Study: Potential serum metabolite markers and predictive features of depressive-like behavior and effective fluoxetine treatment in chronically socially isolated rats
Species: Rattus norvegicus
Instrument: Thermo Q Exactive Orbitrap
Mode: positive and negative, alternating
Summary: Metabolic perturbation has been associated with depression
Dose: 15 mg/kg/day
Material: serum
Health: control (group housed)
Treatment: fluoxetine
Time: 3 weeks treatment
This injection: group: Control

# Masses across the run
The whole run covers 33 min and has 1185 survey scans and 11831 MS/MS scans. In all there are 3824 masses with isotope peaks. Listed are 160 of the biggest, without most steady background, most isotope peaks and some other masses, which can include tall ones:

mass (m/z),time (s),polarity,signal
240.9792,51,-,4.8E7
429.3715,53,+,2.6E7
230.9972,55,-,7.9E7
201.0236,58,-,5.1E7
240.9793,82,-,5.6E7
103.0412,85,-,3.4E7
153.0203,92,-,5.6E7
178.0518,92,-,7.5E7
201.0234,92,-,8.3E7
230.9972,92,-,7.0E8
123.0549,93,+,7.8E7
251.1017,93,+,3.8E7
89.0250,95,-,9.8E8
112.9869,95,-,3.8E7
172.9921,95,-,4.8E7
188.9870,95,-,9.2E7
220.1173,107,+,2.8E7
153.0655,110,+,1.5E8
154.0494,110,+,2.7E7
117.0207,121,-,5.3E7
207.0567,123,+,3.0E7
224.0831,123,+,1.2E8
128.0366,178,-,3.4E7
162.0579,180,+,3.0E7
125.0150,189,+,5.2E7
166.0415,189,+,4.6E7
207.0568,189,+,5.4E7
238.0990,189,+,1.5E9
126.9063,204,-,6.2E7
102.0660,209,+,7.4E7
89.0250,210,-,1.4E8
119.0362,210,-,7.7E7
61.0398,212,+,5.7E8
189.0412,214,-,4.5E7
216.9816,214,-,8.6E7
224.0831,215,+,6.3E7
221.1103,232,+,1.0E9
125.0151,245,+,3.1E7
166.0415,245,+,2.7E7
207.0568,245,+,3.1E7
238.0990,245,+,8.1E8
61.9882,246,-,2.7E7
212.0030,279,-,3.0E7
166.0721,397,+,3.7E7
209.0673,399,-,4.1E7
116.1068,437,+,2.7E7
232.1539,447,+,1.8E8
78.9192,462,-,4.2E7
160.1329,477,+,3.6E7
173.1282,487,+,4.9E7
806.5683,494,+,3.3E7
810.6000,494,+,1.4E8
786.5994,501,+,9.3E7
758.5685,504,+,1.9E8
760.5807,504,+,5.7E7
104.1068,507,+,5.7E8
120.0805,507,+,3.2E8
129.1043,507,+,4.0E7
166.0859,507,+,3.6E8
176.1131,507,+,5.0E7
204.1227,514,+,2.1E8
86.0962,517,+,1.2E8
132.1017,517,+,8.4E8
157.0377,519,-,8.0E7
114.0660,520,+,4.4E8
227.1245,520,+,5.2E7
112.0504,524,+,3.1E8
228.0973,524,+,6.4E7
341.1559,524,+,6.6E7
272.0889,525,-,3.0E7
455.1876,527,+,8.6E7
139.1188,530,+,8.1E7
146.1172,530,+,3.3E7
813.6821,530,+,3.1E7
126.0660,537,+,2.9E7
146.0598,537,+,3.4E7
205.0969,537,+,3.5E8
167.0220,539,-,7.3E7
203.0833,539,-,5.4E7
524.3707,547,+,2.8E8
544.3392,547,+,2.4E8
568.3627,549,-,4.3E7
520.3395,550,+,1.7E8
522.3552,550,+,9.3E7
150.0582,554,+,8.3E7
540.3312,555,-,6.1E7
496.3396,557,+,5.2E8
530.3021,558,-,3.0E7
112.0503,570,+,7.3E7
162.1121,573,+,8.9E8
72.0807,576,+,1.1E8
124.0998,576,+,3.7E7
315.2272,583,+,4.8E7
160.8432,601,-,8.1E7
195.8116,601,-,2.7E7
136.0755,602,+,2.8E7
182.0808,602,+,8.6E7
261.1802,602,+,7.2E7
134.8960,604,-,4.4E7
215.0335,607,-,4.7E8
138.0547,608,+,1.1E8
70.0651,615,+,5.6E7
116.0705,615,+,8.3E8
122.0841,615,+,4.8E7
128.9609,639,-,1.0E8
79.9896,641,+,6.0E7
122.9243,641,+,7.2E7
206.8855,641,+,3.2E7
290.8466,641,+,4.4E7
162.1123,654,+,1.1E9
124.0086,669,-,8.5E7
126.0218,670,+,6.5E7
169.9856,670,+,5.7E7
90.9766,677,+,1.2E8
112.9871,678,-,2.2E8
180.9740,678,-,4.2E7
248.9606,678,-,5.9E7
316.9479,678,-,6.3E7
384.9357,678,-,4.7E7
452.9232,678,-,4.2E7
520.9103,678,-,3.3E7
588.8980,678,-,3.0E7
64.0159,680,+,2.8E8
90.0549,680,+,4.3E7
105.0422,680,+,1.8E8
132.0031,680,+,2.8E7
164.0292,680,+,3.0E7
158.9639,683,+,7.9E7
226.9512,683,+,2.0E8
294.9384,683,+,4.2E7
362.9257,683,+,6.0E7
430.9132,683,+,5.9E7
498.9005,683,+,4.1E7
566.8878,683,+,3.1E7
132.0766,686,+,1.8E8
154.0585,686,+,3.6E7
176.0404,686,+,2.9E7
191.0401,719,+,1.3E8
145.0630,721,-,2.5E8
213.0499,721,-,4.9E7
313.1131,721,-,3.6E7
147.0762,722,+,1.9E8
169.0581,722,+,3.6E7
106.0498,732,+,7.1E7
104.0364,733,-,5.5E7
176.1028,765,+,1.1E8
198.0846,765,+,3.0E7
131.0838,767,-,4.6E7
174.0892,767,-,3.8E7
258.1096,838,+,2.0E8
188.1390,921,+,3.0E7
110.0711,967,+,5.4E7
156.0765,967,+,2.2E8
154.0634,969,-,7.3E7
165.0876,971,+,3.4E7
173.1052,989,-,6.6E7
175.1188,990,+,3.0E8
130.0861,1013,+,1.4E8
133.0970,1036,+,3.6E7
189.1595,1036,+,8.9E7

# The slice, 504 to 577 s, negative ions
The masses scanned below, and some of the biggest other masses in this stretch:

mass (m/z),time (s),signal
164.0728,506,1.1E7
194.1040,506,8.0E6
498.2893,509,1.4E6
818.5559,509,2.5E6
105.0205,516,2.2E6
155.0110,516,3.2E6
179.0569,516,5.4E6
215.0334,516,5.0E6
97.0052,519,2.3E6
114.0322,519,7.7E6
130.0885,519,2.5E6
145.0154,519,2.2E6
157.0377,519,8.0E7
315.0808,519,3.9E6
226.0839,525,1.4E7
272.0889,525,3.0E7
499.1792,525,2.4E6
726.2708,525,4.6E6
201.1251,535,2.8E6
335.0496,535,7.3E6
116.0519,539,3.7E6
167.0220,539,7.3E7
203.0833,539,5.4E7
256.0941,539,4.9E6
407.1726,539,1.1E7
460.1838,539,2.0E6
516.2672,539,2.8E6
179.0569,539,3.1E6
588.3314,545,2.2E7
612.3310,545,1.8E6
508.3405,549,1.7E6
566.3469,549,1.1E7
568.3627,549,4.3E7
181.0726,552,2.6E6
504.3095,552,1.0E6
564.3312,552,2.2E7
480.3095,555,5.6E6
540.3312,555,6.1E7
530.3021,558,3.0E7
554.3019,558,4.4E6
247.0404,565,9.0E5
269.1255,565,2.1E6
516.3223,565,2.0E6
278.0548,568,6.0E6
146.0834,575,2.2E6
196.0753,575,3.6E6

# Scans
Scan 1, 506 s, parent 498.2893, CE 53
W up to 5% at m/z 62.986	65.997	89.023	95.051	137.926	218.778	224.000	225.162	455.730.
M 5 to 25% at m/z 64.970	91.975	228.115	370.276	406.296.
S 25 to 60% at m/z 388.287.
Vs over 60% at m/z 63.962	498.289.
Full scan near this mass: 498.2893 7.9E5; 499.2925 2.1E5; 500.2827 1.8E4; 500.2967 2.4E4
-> Tentative composition C26H44NO6S-. Class: Steroids and steroid derivatives.
Annotated peaks: 64.970 HO2S-; 95.051 C6H7O-; 370.276 C24H36NO2-; 388.287 C24H38NO3-; 406.296 C24H40NO4-; 498.289 C26H44NO6S- precursor

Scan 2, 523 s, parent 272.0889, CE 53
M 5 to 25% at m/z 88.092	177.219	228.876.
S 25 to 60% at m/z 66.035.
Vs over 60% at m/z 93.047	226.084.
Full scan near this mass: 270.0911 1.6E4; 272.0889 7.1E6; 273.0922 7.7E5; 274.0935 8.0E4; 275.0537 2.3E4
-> Composition C10H14N3O6-; not identified further. Class: Pyrimidine nucleosides.
Annotated peaks: 66.035 C4H4N-; 93.047 C5H5N2-; 226.084 C9H12N3O4-

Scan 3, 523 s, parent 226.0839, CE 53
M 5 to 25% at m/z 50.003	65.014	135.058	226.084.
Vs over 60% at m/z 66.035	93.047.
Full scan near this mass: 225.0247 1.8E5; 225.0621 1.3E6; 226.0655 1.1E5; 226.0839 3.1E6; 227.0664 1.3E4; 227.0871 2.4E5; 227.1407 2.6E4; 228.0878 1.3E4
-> Comes out with scan 2, whose fragments include this mass, so it may be a piece formed before the scan. Going by this scan only: Likely Deoxycytidine, N=c1ccn(C2CC(O)C(CO)O2)c(O)n1 (C9H13N3O4, [M-H]-). Class: Pyrimidine nucleosides.
Annotated peaks: 50.003 C3N-; 65.014 C3HN2-; 66.035 C4H4N-; 93.047 C5H5N2-; 135.058 C7H7N2O-; 226.084 C9H12N3O4- precursor
Chance of each structure for C9H13N3O4 [M-H]-: Deoxycytidine, N=c1ccn(C2CC(O)C(CO)O2)c(O)n1 (89%); something else (11%)

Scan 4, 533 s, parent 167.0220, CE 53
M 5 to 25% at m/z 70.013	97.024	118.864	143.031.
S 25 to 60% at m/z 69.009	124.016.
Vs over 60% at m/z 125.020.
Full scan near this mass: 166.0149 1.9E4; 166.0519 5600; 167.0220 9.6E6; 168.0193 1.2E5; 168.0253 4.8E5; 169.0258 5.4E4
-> Tentative composition C5H3N4O3-. Some main peaks are unassigned, so the spectrum may be mixed.

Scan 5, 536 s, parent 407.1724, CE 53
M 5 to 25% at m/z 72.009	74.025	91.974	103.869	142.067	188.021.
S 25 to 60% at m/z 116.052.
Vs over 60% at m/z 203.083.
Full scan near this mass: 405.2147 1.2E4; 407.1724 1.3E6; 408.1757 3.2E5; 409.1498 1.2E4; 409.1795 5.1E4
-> Composition C22H23N4O4-; not identified further.
Annotated peaks: 72.009 C2H2NO2-; 74.025 C2H4NO2-; 142.067 C10H8N-; 203.083 C11H11N2O2-

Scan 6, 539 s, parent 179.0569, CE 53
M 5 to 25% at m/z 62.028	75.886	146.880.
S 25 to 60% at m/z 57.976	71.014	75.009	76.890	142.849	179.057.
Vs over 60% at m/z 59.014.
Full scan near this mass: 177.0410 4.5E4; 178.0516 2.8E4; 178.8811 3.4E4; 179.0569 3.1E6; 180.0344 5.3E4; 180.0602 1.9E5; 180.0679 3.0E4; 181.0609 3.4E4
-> Tentative composition C7H7N4O2-. A better scan would help confirm this. Some main peaks are unassigned, so the spectrum may be mixed.

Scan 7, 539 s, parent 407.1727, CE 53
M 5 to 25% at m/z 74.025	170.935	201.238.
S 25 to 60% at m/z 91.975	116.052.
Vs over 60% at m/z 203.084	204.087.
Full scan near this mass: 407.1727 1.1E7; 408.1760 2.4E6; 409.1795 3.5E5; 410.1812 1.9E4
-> Tentative composition C22H23N4O4-. A better scan would help confirm this.

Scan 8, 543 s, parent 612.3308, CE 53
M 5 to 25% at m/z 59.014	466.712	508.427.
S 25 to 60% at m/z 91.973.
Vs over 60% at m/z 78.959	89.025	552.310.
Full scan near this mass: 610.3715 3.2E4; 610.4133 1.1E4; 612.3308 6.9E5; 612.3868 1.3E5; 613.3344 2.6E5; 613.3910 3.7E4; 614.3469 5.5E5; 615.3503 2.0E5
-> Formula candidates: C31H51NO9P-, score 0.76. Top candidate: [M-H]- of C31H52NO9P. Assuming C31H51NO9P-: fragments: 552.310 C29H47NO7P-, 89.025 C3H5O3-, 78.959 O3P-, 59.014 C2H3O2-. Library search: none.

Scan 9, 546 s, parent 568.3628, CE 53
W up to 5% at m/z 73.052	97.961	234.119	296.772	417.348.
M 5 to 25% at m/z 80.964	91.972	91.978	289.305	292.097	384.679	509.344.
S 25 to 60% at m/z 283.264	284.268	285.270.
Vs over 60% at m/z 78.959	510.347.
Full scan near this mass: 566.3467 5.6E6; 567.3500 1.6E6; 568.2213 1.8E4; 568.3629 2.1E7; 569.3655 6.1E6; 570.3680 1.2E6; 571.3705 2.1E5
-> Tentatively the lipid LPC 18:0 (C26H54NO7P, [M+HCOO]-).

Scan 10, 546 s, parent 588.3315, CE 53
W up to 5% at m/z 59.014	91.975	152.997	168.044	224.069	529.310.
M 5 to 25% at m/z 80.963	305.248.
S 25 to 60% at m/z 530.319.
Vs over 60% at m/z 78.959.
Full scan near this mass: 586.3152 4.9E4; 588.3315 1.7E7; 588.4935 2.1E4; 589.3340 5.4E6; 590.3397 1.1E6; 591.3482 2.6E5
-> Tentative composition C29H51NO9P-. Another ion of the same compound would help confirm this.
Annotated peaks: 59.014 C2H3O2-; 78.959 O3P-; 152.997 C3H6O5P-

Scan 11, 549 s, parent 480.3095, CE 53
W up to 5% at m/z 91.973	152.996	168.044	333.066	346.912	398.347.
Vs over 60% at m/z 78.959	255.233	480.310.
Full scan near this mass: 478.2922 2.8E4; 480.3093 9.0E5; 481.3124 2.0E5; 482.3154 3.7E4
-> Ion C23H47NO7P-, likely [M-H]- of C23H48NO7P; structure open. Class: Glycerophospholipids.
Annotated peaks: 78.959 O3P-; 255.233 C16H31O2-; 480.310 C23H47NO7P- precursor

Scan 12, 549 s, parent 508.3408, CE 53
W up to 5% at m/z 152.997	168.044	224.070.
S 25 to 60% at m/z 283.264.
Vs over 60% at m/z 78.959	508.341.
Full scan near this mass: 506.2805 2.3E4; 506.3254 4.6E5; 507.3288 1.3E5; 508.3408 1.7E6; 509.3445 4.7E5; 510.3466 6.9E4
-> Tentative composition C25H51NO7P-. Class: Glycerophospholipids.
Annotated peaks: 78.959 O3P-; 168.044 C4H11NO4P-; 283.264 C18H35O2-; 508.341 C25H51NO7P- precursor

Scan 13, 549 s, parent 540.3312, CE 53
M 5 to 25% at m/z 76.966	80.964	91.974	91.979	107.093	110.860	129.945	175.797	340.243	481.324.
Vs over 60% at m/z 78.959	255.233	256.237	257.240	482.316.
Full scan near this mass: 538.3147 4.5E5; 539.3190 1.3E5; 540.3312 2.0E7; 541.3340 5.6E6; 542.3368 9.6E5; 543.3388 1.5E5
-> Likely the lipid LPC 16:0 (C24H50NO7P, [M+HCOO]-). A better scan would help confirm this.
Annotated peaks: 78.959 O3P-; 255.233 C16H31O2-

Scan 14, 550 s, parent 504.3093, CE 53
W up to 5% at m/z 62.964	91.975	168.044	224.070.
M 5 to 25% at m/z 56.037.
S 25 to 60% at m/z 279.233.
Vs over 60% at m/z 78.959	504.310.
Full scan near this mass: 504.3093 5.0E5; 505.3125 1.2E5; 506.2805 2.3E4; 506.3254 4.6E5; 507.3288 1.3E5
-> Tentative composition C25H47NO7P-.
Annotated peaks: 78.959 O3P-; 168.044 C4H11NO4P-; 279.233 C18H31O2-; 504.310 C25H47NO7P- precursor

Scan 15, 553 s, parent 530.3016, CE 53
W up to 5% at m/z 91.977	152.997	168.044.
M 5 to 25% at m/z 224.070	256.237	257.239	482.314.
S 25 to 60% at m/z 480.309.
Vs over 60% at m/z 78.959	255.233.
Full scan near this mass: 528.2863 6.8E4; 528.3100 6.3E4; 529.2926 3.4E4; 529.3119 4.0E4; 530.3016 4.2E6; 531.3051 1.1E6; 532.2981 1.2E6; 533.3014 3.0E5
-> Elutes with scan 13, and together they fit one molecule, C24H50NO7P, as [M+HCOO]- there and [M+Cl]- here. Likely the lipid LPC 16:0 (C24H50NO7P, [M+Cl]-).
Annotated peaks: 255.233 C16H31O2-; 480.309 C23H47NO7P-

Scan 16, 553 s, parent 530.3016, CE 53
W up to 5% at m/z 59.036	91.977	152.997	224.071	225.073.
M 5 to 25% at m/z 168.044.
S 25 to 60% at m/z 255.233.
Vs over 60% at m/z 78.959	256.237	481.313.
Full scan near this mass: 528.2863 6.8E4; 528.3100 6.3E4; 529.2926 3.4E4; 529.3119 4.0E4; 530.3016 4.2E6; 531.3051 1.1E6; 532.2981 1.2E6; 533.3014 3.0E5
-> Comes out with scan 13, and the two masses fit one molecule, C24H50NO7P, as [M+HCOO]- there and [M+Cl]- here. Tentatively the lipid LPC 16:0 (C24H50NO7P, [M+Cl]-).
Annotated peaks: 255.233 C16H31O2-

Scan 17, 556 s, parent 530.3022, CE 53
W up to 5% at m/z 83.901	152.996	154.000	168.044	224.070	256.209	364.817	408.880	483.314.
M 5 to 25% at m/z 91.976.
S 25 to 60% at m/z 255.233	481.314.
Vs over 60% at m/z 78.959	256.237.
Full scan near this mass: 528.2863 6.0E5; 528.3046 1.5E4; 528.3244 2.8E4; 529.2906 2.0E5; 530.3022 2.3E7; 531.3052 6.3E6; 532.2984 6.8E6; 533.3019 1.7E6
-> Comes out with scan 13, and together they fit one molecule, C24H50NO7P, as [M+HCOO]- there and [M+Cl]- here. Tentatively the lipid LPC 16:0 (C24H50NO7P, [M+Cl]-).
Annotated peaks: 255.233 C16H31O2-

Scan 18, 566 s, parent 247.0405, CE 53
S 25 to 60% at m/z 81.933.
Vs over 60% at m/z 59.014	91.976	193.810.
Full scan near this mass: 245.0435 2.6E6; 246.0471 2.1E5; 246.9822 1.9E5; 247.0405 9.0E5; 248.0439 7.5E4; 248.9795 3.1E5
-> Reads as inorganic or metal-containing ion.

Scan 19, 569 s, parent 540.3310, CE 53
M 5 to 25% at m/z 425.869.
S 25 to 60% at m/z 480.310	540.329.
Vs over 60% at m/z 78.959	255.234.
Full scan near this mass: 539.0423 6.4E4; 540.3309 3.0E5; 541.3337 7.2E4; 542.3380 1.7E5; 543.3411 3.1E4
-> Likely the lipid LPC 16:0 (C24H50NO7P, [M+HCOO]-).
Annotated peaks: 78.959 O3P-; 255.234 C16H31O2-; 480.310 C23H47NO7P-; 540.329 C25H51NO9P- precursor

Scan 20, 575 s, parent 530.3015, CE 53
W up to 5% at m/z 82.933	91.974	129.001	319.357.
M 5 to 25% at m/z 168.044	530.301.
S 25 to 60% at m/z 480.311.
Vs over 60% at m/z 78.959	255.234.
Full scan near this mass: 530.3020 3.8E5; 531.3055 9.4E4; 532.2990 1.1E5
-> This mass peaks at the same time as that of scan 13, and the two masses fit one molecule, C24H50NO7P, as [M+HCOO]- there and [M+Cl]- here. Likely the lipid LPC 16:0 (C24H50NO7P, [M+Cl]-).
Annotated peaks: 255.234 C16H31O2-; 530.301 C24H50ClNO7P- precursor

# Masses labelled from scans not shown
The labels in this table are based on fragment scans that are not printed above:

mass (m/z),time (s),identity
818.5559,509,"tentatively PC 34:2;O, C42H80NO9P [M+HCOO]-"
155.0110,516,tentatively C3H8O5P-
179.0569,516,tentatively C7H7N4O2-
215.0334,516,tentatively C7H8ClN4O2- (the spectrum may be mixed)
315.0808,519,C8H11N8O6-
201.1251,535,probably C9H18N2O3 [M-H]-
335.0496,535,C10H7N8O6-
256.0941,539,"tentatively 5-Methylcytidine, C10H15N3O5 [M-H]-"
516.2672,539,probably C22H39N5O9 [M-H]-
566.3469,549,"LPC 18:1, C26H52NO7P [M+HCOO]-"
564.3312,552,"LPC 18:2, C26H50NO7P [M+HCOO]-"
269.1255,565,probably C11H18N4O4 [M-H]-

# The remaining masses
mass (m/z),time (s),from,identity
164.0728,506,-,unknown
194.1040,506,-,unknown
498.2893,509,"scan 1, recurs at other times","tentatively C26H44NO6S- (perhaps background, or a peak's tail)"
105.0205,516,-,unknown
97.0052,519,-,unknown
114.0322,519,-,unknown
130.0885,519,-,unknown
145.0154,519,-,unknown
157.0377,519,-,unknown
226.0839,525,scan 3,"likely Deoxycytidine, C9H13N3O4 [M-H]-"
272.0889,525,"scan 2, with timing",probably [M+HCOO]- of the molecule that gives 226.0839 (likely Deoxycytidine)
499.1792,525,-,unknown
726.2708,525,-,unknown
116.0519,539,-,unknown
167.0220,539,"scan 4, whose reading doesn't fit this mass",unknown
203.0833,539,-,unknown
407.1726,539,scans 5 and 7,C22H23N4O4-
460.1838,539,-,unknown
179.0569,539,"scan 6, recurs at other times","tentatively C7H7N4O2- (the spectrum may be mixed) (perhaps background, or a peak's tail)"
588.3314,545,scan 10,tentatively C29H51NO9P-
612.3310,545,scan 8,unknown
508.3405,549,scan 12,tentatively C25H51NO7P-
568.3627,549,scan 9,"tentatively LPC 18:0, C26H54NO7P [M+HCOO]-"
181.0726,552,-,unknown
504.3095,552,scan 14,tentatively C25H47NO7P-
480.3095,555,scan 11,probably C23H48NO7P [M-H]-
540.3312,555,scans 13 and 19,"likely LPC 16:0, C24H50NO7P [M+HCOO]-"
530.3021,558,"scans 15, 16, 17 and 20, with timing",probably [M+Cl]- of the molecule that gives 540.3312 (likely LPC 16:0)
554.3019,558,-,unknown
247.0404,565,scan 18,probably an inorganic or metal-containing ion
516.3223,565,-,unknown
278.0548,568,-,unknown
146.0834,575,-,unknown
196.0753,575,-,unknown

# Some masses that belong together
- At 525 s, 2 masses probably come from one molecule, likely Deoxycytidine (C9H13N3O4): 226.0839 [M-H]- and 272.0889 [M+HCOO]-.
- At 555 s, 2 masses probably come from one molecule, likely LPC 16:0 (C24H50NO7P): 540.3312 [M+HCOO]- and 530.3021 [M+Cl]-.